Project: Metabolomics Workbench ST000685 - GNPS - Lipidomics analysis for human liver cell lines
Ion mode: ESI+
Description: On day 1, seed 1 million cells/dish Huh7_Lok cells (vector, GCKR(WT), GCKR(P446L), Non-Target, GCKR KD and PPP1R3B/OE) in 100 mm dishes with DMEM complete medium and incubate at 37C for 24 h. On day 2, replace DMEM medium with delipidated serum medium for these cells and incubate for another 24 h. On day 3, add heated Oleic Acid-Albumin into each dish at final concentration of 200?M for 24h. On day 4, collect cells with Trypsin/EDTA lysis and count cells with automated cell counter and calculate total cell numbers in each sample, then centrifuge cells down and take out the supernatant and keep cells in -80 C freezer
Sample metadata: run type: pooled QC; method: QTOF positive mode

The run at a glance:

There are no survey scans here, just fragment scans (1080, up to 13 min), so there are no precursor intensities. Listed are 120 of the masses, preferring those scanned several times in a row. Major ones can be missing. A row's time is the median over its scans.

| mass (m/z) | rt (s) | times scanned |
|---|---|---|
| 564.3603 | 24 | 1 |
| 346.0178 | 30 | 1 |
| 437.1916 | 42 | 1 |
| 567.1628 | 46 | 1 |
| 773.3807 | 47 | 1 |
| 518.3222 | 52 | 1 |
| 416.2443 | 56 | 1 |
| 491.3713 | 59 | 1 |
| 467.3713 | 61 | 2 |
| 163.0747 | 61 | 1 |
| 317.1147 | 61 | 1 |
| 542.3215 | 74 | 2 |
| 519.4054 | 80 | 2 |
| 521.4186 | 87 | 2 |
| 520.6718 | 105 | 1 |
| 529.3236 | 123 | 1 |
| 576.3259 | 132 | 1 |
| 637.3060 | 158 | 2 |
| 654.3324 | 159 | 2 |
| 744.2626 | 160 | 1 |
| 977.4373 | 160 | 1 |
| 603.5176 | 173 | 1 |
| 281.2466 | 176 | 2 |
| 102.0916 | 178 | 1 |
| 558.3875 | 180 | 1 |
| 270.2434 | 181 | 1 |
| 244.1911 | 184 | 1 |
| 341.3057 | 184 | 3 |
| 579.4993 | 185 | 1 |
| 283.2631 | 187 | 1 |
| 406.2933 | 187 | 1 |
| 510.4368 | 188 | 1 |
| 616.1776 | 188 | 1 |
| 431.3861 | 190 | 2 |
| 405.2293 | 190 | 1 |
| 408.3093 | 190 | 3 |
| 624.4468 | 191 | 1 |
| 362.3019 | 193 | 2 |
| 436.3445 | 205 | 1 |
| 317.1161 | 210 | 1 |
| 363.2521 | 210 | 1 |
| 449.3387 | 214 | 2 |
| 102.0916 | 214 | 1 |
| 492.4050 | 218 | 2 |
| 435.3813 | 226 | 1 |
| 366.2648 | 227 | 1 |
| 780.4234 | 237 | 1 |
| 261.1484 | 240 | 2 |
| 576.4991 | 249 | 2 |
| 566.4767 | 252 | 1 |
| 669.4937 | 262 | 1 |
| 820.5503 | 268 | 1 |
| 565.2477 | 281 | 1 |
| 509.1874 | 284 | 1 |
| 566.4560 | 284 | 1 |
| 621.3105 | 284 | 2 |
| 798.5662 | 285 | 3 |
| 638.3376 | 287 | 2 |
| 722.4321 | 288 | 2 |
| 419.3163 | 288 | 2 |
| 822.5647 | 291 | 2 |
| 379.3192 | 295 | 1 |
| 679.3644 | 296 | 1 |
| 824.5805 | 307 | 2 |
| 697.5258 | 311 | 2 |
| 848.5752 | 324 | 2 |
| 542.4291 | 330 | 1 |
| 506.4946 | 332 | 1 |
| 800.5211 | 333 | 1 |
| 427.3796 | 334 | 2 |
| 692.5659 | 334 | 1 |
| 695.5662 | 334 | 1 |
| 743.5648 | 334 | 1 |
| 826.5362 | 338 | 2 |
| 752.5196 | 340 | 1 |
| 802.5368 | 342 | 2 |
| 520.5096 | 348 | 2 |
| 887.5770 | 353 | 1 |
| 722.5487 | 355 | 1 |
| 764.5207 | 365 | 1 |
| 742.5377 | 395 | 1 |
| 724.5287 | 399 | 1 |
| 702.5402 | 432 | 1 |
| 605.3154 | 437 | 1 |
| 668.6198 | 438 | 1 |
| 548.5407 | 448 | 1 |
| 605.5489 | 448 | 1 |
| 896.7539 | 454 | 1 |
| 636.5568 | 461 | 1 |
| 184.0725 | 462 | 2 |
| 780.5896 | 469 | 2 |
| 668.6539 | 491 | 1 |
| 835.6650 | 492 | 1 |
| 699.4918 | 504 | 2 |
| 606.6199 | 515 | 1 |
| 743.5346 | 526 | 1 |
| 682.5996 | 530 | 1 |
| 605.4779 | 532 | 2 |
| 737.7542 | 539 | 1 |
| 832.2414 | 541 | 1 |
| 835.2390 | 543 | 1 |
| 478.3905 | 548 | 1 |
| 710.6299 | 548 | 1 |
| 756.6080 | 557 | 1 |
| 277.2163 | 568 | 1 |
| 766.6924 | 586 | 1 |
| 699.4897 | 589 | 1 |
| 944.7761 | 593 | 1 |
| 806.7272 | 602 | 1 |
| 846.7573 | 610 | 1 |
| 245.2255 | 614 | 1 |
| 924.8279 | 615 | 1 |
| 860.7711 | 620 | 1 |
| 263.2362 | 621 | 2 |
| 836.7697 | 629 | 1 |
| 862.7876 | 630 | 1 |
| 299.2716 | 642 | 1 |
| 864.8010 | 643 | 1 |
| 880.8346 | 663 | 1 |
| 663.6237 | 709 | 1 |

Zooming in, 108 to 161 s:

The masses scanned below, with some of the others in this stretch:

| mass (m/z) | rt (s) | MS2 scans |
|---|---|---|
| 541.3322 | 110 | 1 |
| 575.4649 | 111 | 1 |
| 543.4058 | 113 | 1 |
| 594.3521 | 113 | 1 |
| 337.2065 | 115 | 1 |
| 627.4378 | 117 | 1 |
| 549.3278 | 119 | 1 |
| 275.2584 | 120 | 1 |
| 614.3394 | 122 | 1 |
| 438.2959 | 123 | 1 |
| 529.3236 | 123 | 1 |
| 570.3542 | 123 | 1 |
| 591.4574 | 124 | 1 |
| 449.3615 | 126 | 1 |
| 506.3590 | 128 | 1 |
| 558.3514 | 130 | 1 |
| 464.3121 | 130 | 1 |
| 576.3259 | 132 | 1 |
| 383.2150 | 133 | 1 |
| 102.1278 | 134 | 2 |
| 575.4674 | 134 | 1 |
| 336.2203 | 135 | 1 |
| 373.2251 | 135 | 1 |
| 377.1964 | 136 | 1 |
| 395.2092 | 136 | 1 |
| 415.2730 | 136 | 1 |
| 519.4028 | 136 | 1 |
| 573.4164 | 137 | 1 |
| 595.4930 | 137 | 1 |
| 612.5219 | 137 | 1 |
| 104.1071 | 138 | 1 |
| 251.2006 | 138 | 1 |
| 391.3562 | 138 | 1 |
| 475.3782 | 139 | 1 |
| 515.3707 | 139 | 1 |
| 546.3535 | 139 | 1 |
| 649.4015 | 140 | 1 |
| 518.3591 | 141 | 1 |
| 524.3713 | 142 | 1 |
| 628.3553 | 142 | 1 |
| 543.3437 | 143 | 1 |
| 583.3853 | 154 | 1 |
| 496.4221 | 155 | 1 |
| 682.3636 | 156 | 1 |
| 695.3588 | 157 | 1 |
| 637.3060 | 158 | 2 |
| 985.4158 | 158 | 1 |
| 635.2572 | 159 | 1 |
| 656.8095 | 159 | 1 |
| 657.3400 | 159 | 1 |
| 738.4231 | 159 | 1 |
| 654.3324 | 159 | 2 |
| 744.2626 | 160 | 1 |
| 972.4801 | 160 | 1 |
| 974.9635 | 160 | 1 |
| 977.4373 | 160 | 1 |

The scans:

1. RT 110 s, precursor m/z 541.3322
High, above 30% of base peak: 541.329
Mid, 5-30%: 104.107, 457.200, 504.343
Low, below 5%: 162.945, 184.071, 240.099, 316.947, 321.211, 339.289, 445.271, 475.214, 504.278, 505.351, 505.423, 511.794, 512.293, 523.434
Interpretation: Precursor loses HCl to 505.351. By mass alone: 104.107 C5H14NO+.

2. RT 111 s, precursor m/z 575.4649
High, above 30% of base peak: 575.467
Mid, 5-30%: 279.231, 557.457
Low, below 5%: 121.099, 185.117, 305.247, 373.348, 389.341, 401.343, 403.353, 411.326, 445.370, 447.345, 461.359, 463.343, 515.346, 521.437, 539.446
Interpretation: Best ion formula, uncertain: C36H63O5+. This scan alone may not settle the call. (p = 0.76).
Peaks: 575.467: precursor | 557.457: C36H61O4+ | 539.446: C36H59O3+ | 521.437: C36H57O2+ | 463.343: C28H47O5+ | 461.359: C29H49O4+ | 447.345: C28H47O4+ | 445.370: C29H49O3+ | 401.343: C27H45O2+ | 389.341: C26H45O2+ | 305.247: C20H33O2+ | 279.231: C18H31O2+ | 185.117: C10H17O3+

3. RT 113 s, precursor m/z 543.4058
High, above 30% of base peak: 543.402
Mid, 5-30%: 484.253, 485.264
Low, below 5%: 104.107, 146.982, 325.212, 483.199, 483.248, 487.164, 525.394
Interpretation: Precursor loses H2O to 525.394. By mass alone: 104.107 C5H14NO+.

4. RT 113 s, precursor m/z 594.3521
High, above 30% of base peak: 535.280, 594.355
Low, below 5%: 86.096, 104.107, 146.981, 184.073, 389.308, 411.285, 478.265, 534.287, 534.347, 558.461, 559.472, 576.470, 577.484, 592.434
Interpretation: Likely the lipid LPC 22:4 (C30H54NO7P, [M+Na]+). (p = 0.88).
Peaks: 594.355: precursor | 535.280: C27H45NaO7P+ | 146.981: C2H5NaO4P+ | 104.107: C5H14NO+

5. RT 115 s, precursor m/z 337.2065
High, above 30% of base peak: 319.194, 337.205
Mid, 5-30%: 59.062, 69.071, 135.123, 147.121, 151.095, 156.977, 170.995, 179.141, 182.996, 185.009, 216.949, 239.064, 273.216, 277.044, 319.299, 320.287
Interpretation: Precursor loses H2O to 319.194. By mass alone: 69.071 C5H9+.

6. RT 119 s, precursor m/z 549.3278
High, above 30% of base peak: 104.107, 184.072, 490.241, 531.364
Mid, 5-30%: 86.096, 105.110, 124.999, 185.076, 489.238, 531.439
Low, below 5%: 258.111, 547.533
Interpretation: By mass alone: 104.107 C5H14NO+, 86.096 C5H12N+.

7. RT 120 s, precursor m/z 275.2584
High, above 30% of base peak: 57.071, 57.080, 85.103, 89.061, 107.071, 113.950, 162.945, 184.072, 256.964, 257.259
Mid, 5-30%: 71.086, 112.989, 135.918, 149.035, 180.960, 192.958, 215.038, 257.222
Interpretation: By mass alone: 107.071 C4H11O3+, 71.086 C5H11+, 57.071 C4H9+.

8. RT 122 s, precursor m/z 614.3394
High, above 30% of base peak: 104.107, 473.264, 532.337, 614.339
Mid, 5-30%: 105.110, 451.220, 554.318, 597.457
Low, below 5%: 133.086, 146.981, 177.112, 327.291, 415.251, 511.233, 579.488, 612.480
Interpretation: Precursor loses C2H4O2 to 554.318. By mass alone: 104.107 C5H14NO+.

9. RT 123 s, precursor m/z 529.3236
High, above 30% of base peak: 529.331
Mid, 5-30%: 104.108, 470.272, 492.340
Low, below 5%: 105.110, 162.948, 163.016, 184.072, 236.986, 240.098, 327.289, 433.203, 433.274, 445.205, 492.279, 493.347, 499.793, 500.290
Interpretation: Precursor loses HCl to 493.347. By mass alone: 104.108 C5H14NO+.

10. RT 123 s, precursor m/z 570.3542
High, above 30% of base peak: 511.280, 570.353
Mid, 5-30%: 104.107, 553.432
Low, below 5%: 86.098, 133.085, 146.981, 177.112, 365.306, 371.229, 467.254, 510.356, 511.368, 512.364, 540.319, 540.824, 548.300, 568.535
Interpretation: Best ion formula, uncertain: C28H54NNaO7P+. (p = 0.61).
Peaks: 570.353: precursor | 511.280: C25H45NaO7P+ | 146.981: C2H5NaO4P+ | 104.107: C5H14NO+

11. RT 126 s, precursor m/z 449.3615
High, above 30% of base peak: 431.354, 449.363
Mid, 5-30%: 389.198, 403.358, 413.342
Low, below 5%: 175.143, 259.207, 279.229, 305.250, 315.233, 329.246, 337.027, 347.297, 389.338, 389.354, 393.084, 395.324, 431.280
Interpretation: Best ion formula, uncertain: C28H49O4+. Another ion of the same compound would help confirm this. (p = 0.54).
Peaks: 449.363: precursor | 413.342: C28H45O2+ | 403.358: C27H47O2+ | 259.207: C18H27O+

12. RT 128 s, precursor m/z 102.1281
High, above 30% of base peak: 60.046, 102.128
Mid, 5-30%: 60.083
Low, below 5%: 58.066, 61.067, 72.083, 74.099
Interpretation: Best ion formula, uncertain: C6H16N+.

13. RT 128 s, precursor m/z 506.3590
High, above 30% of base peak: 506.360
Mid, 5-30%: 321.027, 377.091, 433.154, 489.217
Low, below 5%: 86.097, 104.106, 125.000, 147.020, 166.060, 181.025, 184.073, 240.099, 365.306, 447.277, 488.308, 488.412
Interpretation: Likely formula C26H52NO6P ([M+H]+, ion C26H53NO6P+).

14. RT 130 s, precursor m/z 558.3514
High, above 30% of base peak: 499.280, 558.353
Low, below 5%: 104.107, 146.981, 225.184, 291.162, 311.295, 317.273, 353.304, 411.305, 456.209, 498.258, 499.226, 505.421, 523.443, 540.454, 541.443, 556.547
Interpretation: Likely the lipid LPC 19:1 (C27H54NO7P, [M+Na]+). (p = 0.81).
Peaks: 558.353: precursor | 499.280: C24H45NaO7P+ | 146.981: C2H5NaO4P+ | 104.107: C5H14NO+

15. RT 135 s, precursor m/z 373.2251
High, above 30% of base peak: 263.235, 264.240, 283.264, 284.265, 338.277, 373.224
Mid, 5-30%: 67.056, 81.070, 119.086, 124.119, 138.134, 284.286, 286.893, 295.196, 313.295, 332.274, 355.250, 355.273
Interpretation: Best ion formula, uncertain: C19H33O7+. The call may need more than this one scan.

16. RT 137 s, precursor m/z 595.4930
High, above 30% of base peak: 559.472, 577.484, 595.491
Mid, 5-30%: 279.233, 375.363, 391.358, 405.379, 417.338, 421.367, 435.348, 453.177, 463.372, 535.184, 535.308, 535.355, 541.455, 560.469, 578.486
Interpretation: Likely formula C36H66O6 ([M+H]+, ion C36H67O6+). (p = 0.85).
Peaks: 595.491: precursor | 577.484: C36H65O5+ | 559.472: C36H63O4+ | 435.348: C27H47O4+ | 421.367: C27H49O3+ | 391.358: C26H47O2+ | 375.363: C26H47O+ | 279.233: C18H31O2+

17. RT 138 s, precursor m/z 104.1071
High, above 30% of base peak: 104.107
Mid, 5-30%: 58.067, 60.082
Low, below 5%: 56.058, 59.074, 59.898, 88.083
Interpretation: Best ion formula, uncertain: C5H14NO+. This scan alone may not settle the call.

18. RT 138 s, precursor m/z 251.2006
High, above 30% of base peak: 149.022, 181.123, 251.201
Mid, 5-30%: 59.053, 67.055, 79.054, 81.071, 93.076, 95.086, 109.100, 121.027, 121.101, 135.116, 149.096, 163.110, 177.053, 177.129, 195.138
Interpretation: Best ion formula, uncertain: C16H27O2+. This scan alone may not settle the call.

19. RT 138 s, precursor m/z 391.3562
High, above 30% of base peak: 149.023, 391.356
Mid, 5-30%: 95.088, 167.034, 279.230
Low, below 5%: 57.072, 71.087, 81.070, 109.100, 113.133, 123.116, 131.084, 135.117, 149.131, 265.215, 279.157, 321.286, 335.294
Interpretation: By mass alone: 123.116 C9H15+, 81.070 C6H9+.

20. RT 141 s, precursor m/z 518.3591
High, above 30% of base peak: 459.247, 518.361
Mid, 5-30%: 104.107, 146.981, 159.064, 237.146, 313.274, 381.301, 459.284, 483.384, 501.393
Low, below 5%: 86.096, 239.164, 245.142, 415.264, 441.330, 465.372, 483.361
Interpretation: Best ion formula, uncertain: C25H54NNaO6P+.

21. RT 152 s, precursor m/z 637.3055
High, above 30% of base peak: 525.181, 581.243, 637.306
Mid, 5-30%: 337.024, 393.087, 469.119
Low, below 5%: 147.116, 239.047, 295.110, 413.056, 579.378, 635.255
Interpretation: Best ion formula, uncertain: C33H51O8P2+. Another ion of the same compound would help confirm this. (p = 0.75).
Peaks: 637.306: precursor | 581.243: C29H43O8P2+ | 525.181: C25H35O8P2+ | 469.119: C21H27O8P2+ | 393.087: C15H23O8P2+

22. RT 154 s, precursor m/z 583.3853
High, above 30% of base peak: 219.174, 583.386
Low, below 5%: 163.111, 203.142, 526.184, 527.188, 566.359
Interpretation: Best ion formula, uncertain: C33H51N4O5+. (p = 0.57).
Chance of each structure for C33H47N3O5 [M+NH4]+: CC(C)(C)c1cc(Cn2c(=O)[nH]c(=O)n(Cc3cc(C(C)(C)C)c(O)c(C(C)(C)C)c3)c2=O)cc(C(C)(C)C)c1O (0.46) | something else (0.54)
Peaks: 583.386: precursor | 219.174: C15H23O+

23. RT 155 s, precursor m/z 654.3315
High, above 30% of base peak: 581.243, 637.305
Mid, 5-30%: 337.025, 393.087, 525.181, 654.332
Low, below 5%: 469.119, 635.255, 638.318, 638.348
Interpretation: [M+NH4]+ of C33H50O8P2; best candidate, uncertain: CC(C)(C)c1ccc(OP2(=O)OCC3(CO2)COP(=O)(Oc2ccc(C(C)(C)C)cc2C(C)(C)C)OC3)c(C(C)(C)C)c1. (p = 0.63).
Chance of each structure for C33H50O8P2 [M+NH4]+: CC(C)(C)c1ccc(OP2(=O)OCC3(CO2)COP(=O)(Oc2ccc(C(C)(C)C)cc2C(C)(C)C)OC3)c(C(C)(C)C)c1 (0.63) | something else (0.37)
Peaks: 654.332: precursor | 637.305: C33H51O8P2+ | 581.243: C29H43O8P2+ | 525.181: C25H35O8P2+ | 469.119: C21H27O8P2+

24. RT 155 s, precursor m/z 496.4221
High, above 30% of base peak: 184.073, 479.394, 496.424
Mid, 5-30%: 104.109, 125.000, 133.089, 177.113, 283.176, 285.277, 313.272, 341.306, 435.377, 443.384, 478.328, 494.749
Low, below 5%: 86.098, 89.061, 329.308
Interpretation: Precursor loses NH3 to 479.394.

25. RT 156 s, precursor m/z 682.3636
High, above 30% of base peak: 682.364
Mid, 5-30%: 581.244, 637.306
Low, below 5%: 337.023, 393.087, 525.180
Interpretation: Precursor loses C2H7N to 637.306. Tentative formulas, best first: C31H56NO15+, score 0.33.

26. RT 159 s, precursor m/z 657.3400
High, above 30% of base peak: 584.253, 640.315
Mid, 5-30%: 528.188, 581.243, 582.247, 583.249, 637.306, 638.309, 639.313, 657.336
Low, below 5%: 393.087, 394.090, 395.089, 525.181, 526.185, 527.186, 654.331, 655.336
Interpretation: Tentative formulas, best first: C41H45N4O4+, score 0.10.

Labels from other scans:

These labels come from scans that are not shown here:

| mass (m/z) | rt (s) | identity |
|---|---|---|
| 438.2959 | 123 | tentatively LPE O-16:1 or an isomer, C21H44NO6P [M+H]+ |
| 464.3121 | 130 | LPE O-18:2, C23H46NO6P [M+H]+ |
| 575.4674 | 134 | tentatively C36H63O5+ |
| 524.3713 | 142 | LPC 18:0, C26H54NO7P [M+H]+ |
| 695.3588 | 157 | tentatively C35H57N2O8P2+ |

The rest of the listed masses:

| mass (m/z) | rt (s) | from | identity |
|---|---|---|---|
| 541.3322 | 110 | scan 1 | no label |
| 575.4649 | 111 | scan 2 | tentatively C36H63O5+ |
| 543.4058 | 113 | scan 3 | no label |
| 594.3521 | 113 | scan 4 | likely LPC 22:4, C30H54NO7P [M+Na]+ |
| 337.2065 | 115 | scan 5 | no label |
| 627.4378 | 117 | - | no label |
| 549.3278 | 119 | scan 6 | no label |
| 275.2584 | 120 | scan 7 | no label |
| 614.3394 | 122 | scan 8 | no label |
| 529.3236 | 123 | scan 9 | no label |
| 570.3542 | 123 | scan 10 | tentatively C28H54NNaO7P+ |
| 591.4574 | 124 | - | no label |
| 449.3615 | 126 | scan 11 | tentatively C28H49O4+ |
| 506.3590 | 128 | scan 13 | probably C26H52NO6P [M+H]+ |
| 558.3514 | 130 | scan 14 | likely LPC 19:1, C27H54NO7P [M+Na]+ |
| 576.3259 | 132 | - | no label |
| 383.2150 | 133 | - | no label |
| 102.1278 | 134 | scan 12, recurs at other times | tentatively C6H16N+ (perhaps background, or a peak's tail) |
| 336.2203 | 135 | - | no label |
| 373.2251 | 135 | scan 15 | tentatively C19H33O7+ |
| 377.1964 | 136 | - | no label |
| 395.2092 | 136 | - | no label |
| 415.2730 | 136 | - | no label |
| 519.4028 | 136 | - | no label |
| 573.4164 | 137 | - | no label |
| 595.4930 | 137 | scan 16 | probably C36H66O6 [M+H]+ |
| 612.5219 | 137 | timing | probably [M+NH4]+ of the molecule that gives 595.4930 (C36H66O6) |
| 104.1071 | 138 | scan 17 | tentatively C5H14NO+ |
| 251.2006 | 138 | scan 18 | tentatively C16H27O2+ |
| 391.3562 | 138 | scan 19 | no label |
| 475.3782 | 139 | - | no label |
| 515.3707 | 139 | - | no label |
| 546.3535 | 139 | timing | probably [M+Na]+ of the molecule that gives 524.3713 (LPC 18:0) |
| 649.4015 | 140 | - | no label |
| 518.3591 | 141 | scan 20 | tentatively C25H54NNaO6P+ |
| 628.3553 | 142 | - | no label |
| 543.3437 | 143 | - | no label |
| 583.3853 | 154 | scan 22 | tentatively C33H51N4O5+ |
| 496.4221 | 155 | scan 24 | no label |
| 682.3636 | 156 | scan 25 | no label |
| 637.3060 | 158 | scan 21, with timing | probably [M+H]+ of the molecule that gives 654.3324 (C33H50O8P2), usually a lab contaminant |
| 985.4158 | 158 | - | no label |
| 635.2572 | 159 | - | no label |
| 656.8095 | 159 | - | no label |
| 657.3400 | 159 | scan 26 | no label |
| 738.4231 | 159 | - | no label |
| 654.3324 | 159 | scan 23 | tentatively CC(C)(C)c1ccc(OP2(=O)OCC3(CO2)COP(=O)(Oc2ccc(C(C)(C)C)cc2C(C)(C)C)OC3)c(C(C)(C)C)c1, C33H50O8P2 [M+NH4]+, usually a lab contaminant |
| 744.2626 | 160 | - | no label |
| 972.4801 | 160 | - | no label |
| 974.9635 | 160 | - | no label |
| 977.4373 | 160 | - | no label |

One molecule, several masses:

- At 137 s, 2 masses probably come from one molecule, C36H66O6: 595.4930 [M+H]+ and 612.5219 [M+NH4]+.
- At 142 s, 2 masses probably come from one molecule, LPC 18:0 (C26H54NO7P): 524.3713 [M+H]+ and 546.3535 [M+Na]+.
- At 159 s, 2 masses probably come from one molecule, tentatively CC(C)(C)c1ccc(OP2(=O)OCC3(CO2)COP(=O)(Oc2ccc(C(C)(C)C)cc2C(C)(C)C)OC3)c(C(C)(C)C)c1 (C33H50O8P2), usually a lab contaminant: 654.3324 [M+NH4]+ and 637.3060 [M+H]+.